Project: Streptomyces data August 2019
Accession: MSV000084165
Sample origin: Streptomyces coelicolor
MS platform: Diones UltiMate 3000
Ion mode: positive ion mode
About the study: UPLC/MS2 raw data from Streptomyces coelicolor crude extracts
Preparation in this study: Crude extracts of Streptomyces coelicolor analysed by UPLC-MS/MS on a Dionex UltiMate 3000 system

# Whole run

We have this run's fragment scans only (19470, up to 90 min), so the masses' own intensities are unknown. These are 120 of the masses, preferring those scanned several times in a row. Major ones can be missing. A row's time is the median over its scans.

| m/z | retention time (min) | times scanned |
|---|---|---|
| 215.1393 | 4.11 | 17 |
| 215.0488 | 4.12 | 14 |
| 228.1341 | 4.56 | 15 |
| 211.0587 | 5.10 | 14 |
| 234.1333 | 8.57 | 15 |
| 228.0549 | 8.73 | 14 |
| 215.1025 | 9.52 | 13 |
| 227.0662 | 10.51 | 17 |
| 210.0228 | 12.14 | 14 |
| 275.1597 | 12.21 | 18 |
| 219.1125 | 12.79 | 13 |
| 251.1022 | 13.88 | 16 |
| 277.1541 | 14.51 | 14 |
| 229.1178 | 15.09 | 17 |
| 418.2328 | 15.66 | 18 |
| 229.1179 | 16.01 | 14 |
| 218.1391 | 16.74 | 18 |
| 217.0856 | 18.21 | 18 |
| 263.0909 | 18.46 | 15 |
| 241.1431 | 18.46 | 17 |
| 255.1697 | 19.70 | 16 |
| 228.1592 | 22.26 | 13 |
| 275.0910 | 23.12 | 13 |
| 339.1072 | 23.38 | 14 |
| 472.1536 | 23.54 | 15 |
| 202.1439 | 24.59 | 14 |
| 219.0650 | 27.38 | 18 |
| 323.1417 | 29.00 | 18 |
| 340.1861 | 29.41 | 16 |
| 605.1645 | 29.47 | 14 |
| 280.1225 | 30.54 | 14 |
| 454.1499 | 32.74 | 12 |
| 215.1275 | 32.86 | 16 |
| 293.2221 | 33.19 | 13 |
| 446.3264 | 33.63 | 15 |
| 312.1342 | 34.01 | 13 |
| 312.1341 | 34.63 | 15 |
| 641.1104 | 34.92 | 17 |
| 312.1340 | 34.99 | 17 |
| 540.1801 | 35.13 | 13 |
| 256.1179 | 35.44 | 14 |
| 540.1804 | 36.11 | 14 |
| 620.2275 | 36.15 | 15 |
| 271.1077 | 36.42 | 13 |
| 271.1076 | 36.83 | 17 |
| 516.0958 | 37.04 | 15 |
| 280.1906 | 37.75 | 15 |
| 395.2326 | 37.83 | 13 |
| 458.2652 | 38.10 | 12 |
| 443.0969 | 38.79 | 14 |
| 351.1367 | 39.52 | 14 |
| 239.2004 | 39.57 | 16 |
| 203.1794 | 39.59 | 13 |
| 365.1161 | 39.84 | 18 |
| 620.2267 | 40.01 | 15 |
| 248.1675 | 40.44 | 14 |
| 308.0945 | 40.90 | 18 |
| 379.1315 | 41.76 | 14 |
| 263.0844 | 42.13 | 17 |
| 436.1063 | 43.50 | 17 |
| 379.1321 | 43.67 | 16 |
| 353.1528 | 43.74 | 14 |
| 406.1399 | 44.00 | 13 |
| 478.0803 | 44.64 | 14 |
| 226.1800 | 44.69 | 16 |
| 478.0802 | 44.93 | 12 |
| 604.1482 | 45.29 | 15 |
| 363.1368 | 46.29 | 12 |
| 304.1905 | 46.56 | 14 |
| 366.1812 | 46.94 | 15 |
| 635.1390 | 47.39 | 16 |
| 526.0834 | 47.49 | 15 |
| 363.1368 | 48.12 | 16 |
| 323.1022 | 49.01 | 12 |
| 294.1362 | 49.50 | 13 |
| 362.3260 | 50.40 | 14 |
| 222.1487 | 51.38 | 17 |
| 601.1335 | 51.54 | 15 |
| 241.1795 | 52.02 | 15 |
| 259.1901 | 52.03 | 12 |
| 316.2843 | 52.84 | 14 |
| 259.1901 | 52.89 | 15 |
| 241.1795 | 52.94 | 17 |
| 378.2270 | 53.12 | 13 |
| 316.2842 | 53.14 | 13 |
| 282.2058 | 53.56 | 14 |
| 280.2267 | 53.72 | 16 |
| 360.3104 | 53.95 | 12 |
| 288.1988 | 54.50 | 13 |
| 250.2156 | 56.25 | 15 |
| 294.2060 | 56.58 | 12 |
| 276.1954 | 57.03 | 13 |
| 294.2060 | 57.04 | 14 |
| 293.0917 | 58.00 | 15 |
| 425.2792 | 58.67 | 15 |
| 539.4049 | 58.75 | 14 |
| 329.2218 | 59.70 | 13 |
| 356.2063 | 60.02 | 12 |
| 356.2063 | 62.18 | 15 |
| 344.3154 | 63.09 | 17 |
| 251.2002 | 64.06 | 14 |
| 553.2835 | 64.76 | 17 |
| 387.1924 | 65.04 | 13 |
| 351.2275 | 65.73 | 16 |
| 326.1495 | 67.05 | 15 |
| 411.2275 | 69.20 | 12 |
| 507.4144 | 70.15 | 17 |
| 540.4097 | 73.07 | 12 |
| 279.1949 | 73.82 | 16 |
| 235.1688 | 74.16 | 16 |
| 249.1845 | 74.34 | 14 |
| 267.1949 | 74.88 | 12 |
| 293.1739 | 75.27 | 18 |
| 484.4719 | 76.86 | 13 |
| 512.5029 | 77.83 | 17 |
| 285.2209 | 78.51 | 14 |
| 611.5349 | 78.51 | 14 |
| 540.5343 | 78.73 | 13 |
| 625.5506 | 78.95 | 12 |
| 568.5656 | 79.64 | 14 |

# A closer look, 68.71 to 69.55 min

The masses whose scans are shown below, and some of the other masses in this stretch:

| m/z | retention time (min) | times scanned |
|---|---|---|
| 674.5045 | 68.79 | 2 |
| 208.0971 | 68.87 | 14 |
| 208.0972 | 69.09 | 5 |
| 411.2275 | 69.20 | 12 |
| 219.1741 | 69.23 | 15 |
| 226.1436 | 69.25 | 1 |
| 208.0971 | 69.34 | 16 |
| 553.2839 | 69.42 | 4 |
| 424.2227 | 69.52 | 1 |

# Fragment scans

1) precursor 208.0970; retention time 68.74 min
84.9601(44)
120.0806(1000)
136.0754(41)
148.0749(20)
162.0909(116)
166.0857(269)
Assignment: [M+H]+ of C11H13NO3; best candidate, uncertain: N-acetylphenylalanine, CC(=O)NC(Cc1ccccc1)C(=O)O.
Structure candidates for C11H13NO3 [M+H]+, most likely first:
- N-acetylphenylalanine, CC(=O)NC(Cc1ccccc1)C(=O)O: 0.61
- none of these: 0.39
Peaks:
- 120.0806: C8H10N+ (loss of C3H4O3)
- 136.0754: C8H10NO+ (loss of C3H4O2)
- 162.0909: C10H12NO+ (loss of CH2O2)
- 166.0857: C9H12NO2+ (loss of C2H2O)

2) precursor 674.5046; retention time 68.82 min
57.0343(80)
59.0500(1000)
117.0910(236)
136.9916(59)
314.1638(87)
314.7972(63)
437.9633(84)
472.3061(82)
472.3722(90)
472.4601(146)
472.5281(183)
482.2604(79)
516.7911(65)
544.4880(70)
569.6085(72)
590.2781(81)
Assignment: Small ions: 59.0500 C3H7O+, 57.0343 C3H5O+.

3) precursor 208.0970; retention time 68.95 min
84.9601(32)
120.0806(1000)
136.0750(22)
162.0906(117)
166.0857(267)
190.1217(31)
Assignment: C11H13NO3, seen as [M+H]+. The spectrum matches N-acetylphenylalanine, CC(=O)NC(Cc1ccccc1)C(=O)O (MSI level 2).
Peaks:
- 120.0806: C8H10N+ phenylalanine immonium
- 162.0906: C10H12NO+ (loss of CH2O2)
- 166.0857: C9H12NO2+ (loss of C2H2O)

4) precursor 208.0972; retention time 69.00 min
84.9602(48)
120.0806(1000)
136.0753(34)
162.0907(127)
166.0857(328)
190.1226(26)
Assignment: [M+H]+, C11H13NO3, c1ccc(CC(NC(C)=O)C(=O)O)cc1, N-acetylphenylalanine [level 2] Isomers are not excluded.
Peaks:
- 120.0806: C8H10N+ phenylalanine immonium
- 162.0907: C10H12NO+ (loss of CH2O2)
- 166.0857: C9H12NO2+ (loss of C2H2O)

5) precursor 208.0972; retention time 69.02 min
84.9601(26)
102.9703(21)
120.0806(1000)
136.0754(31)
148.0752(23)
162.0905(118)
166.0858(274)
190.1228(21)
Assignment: [M+H]+ of N-acetylphenylalanine (C11H13NO3); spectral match. C(C)(=O)NC(Cc1ccccc1)C(=O)O.
Peaks:
- 120.0806: C8H10N+ phenylalanine immonium
- 162.0905: C10H12NO+ (loss of CH2O2)
- 166.0858: C9H12NO2+ (loss of C2H2O)

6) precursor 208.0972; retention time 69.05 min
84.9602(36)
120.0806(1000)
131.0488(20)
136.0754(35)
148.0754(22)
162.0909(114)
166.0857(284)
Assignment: C11H13NO3, seen as [M+H]+. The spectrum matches N-acetylphenylalanine, CC(=O)NC(Cc1ccccc1)C(=O)O (MSI level 2).
Peaks:
- 120.0806: C8H10N+ phenylalanine immonium
- 131.0488: C9H7O+ (loss of C2H7NO2)
- 162.0909: C10H12NO+ (loss of CH2O2)
- 166.0857: C9H12NO2+ (loss of C2H2O)

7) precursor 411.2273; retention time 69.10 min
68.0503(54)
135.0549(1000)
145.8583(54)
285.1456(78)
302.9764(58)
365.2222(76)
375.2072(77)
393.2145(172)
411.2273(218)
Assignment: Level 4: C24H30N2O4 | [M+H]+.
Peaks:
- 68.0503: C4H6N+
- 135.0549: C7H7N2O+
- 365.2222: C23H29N2O2+ (loss of CH2O2)
- 375.2072: C24H27N2O2+ (loss of 2 H2O)
- 393.2145: C24H29N2O3+ (loss of H2O)
- 411.2273: precursor

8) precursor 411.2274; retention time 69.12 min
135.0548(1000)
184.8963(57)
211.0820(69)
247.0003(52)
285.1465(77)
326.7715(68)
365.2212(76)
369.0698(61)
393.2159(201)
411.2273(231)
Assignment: C24H31N2O4+ fits the precursor's mass; [M+H]+ of C24H30N2O4. Structure not assigned.
Peaks:
- 135.0548: C7H7N2O+
- 285.1465: C18H21O3+ (loss of C6H10N2O)
- 365.2212: C23H29N2O2+ (loss of CH2O2)
- 393.2159: C24H29N2O3+ (loss of H2O)
- 411.2273: precursor

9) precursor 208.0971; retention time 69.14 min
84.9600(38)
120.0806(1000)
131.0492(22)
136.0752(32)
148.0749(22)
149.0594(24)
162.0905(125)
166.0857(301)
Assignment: N-acetylphenylalanine, C11H13NO3, [M+H]+, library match (level 2). SMILES CC(=O)NC(Cc1ccccc1)C(=O)O.
Peaks:
- 120.0806: C8H10N+ phenylalanine immonium
- 131.0492: C9H7O+ (loss of C2H7NO2)
- 149.0594: C9H9O2+ (loss of C2H5NO)
- 162.0905: C10H12NO+ (loss of CH2O2)
- 166.0857: C9H12NO2+ (loss of C2H2O)

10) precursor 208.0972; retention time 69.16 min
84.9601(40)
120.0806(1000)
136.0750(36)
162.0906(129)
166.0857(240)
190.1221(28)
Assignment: Neutral formula C11H13NO3 ([M+H]+); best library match N-acetylphenylalanine, SMILES CC(=O)NC(Cc1ccccc1)C(=O)O.
Peaks:
- 120.0806: C8H10N+ phenylalanine immonium
- 162.0906: C10H12NO+ (loss of CH2O2)
- 166.0857: C9H12NO2+ (loss of C2H2O)

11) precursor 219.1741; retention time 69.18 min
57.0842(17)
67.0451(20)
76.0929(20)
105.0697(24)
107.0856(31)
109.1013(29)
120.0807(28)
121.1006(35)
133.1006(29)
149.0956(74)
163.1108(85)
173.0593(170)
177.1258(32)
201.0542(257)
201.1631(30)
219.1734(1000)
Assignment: Mass differences fit H2O to 201.1631, C3H6 to 177.1258, C4H8 to 163.1108. Small ions: 133.1006 C10H13+, 121.1006 C9H13+, 109.1013 C8H13+, 107.0856 C8H11+, 105.0697 C8H9+.

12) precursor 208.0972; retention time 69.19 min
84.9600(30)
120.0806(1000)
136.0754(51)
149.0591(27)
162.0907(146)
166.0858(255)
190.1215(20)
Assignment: [M+H]+, C11H13NO3, CC(=O)NC(Cc1ccccc1)C(=O)O, N-acetylphenylalanine [level 2] A positional isomer or stereoisomer could give the same spectrum.
Peaks:
- 120.0806: C8H10N+ phenylalanine immonium
- 149.0591: C9H9O2+ (loss of C2H5NO)
- 162.0907: C10H12NO+ (loss of CH2O2)
- 166.0858: C9H12NO2+ (loss of C2H2O)

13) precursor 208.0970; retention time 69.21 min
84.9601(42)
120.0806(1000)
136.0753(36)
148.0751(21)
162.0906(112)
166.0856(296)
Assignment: Neutral formula C11H13NO3 ([M+H]+); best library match N-acetylphenylalanine, SMILES CC(=O)NC(Cc1ccccc1)C(=O)O.
Peaks:
- 120.0806: C8H10N+ phenylalanine immonium
- 162.0906: C10H12NO+ (loss of CH2O2)
- 166.0856: C9H12NO2+ (loss of C2H2O)

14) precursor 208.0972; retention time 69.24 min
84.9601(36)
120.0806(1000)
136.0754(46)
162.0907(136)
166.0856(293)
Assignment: C11H13NO3, seen as [M+H]+. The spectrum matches N-acetylphenylalanine, CC(=O)NC(Cc1ccccc1)C(=O)O (MSI level 2).
Peaks:
- 120.0806: C8H10N+ phenylalanine immonium
- 162.0907: C10H12NO+ (loss of CH2O2)
- 166.0856: C9H12NO2+ (loss of C2H2O)

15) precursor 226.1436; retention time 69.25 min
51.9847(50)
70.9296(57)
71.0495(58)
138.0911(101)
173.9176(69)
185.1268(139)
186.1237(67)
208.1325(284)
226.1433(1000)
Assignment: Ion C12H20NO3+, likely [M+H]+ of C12H19NO3; structure open.
Peaks:
- 71.0495: C4H7O+ (loss of C8H13NO2)
- 138.0911: C8H12NO+ (loss of C4H8O2)
- 208.1325: C12H18NO2+ (loss of H2O)
- 226.1433: precursor

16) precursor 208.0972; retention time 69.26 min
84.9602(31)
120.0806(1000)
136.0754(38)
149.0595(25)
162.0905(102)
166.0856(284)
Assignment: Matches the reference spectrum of N-acetylphenylalanine. Formula C11H13NO3, ion [M+H]+, structure c1cccc(CC(NC(C)=O)C(=O)O)c1.
Peaks:
- 120.0806: C8H10N+ phenylalanine immonium
- 149.0595: C9H9O2+ (loss of C2H5NO)
- 162.0905: C10H12NO+ (loss of CH2O2)
- 166.0856: C9H12NO2+ (loss of C2H2O)

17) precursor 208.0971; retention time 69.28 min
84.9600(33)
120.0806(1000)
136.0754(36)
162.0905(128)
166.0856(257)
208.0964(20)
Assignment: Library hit: N-acetylphenylalanine; C11H13NO3; [M+H]+; CC(=O)NC(Cc1ccccc1)C(=O)O.
Peaks:
- 120.0806: C8H10N+ phenylalanine immonium
- 162.0905: C10H12NO+ (loss of CH2O2)
- 166.0856: C9H12NO2+ (loss of C2H2O)
- 208.0964: precursor

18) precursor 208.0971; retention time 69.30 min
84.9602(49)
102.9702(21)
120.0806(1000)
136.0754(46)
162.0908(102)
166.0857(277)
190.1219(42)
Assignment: Level 2: N-acetylphenylalanine | C11H13NO3 | [M+H]+ | CC(=O)NC(Cc1ccccc1)C(=O)O.
Peaks:
- 120.0806: C8H10N+ phenylalanine immonium
- 162.0908: C10H12NO+ (loss of CH2O2)
- 166.0857: C9H12NO2+ (loss of C2H2O)

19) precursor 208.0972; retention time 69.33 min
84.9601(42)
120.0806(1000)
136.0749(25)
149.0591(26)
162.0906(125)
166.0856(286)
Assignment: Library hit: N-acetylphenylalanine; C11H13NO3; [M+H]+; CC(=O)NC(Cc1ccccc1)C(=O)O.
Peaks:
- 120.0806: C8H10N+ phenylalanine immonium
- 149.0591: C9H9O2+ (loss of C2H5NO)
- 162.0906: C10H12NO+ (loss of CH2O2)
- 166.0856: C9H12NO2+ (loss of C2H2O)

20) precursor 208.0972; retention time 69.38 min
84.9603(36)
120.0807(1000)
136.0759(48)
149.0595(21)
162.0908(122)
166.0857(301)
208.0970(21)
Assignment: C11H13NO3, seen as [M+H]+. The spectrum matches N-acetylphenylalanine, CC(=O)NC(Cc1ccccc1)C(=O)O (MSI level 2).
Peaks:
- 120.0807: C8H10N+ phenylalanine immonium
- 149.0595: C9H9O2+ (loss of C2H5NO)
- 162.0908: C10H12NO+ (loss of CH2O2)
- 166.0857: C9H12NO2+ (loss of C2H2O)
- 208.0970: precursor

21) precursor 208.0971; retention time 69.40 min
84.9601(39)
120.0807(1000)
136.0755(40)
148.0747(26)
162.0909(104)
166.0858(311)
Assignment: [M+H]+ of N-acetylphenylalanine (C11H13NO3); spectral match. CC(=O)NC(Cc1ccccc1)C(=O)O.
Peaks:
- 120.0807: C8H10N+ phenylalanine immonium
- 162.0909: C10H12NO+ (loss of CH2O2)
- 166.0858: C9H12NO2+ (loss of C2H2O)

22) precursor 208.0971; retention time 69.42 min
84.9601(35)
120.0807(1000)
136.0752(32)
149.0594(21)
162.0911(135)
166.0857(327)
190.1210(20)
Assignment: [M+H]+, C11H13NO3, C(=O)(O)C(Cc1ccccc1)NC(C)=O, N-acetylphenylalanine [level 2] A positional isomer or stereoisomer could give the same spectrum.
Peaks:
- 120.0807: C8H10N+ phenylalanine immonium
- 149.0594: C9H9O2+ (loss of C2H5NO)
- 162.0911: C10H12NO+ (loss of CH2O2)
- 166.0857: C9H12NO2+ (loss of C2H2O)

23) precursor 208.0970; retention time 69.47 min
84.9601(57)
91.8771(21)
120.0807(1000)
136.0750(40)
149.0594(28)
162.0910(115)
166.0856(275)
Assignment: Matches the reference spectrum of N-acetylphenylalanine. Formula C11H13NO3, ion [M+H]+, structure CC(=O)NC(Cc1ccccc1)C(=O)O.
Peaks:
- 120.0807: C8H10N+ phenylalanine immonium
- 149.0594: C9H9O2+ (loss of C2H5NO)
- 162.0910: C10H12NO+ (loss of CH2O2)
- 166.0856: C9H12NO2+ (loss of C2H2O)

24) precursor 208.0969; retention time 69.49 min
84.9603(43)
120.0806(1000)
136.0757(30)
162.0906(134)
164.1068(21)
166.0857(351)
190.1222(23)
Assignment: N-acetylphenylalanine, C11H13NO3, [M+H]+, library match (level 2). SMILES CC(=O)NC(Cc1ccccc1)C(=O)O A positional isomer or stereoisomer could give the same spectrum.
Peaks:
- 120.0806: C8H10N+ phenylalanine immonium
- 162.0906: C10H12NO+ (loss of CH2O2)
- 166.0857: C9H12NO2+ (loss of C2H2O)

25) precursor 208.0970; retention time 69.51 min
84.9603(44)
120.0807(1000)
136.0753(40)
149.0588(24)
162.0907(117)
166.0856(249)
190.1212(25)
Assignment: Putatively N-acetylphenylalanine (C11H13NO3, [M+H]+): CC(=O)NC(Cc1ccccc1)C(=O)O.
Peaks:
- 120.0807: C8H10N+ phenylalanine immonium
- 149.0588: C9H9O2+ (loss of C2H5NO)
- 162.0907: C10H12NO+ (loss of CH2O2)
- 166.0856: C9H12NO2+ (loss of C2H2O)

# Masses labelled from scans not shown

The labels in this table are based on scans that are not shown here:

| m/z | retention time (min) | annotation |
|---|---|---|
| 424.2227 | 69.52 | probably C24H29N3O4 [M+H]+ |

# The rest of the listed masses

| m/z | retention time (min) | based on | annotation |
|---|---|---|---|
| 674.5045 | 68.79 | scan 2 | no label |
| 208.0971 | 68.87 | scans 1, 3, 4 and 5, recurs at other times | putatively N-acetylphenylalanine, C11H13NO3 [M+H]+ (perhaps background, or a peak's tail) |
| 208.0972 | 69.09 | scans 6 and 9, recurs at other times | putatively N-acetylphenylalanine, C11H13NO3 [M+H]+ (perhaps background, or a peak's tail) |
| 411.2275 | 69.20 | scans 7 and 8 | probably C24H30N2O4 [M+H]+ |
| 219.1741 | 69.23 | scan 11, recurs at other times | no label (perhaps background, or a peak's tail) |
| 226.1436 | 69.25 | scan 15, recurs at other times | probably C12H19NO3 [M+H]+ (perhaps background, or a peak's tail) |
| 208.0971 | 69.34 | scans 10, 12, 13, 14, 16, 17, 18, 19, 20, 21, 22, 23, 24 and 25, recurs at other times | putatively N-acetylphenylalanine, C11H13NO3 [M+H]+ (perhaps background, or a peak's tail) |
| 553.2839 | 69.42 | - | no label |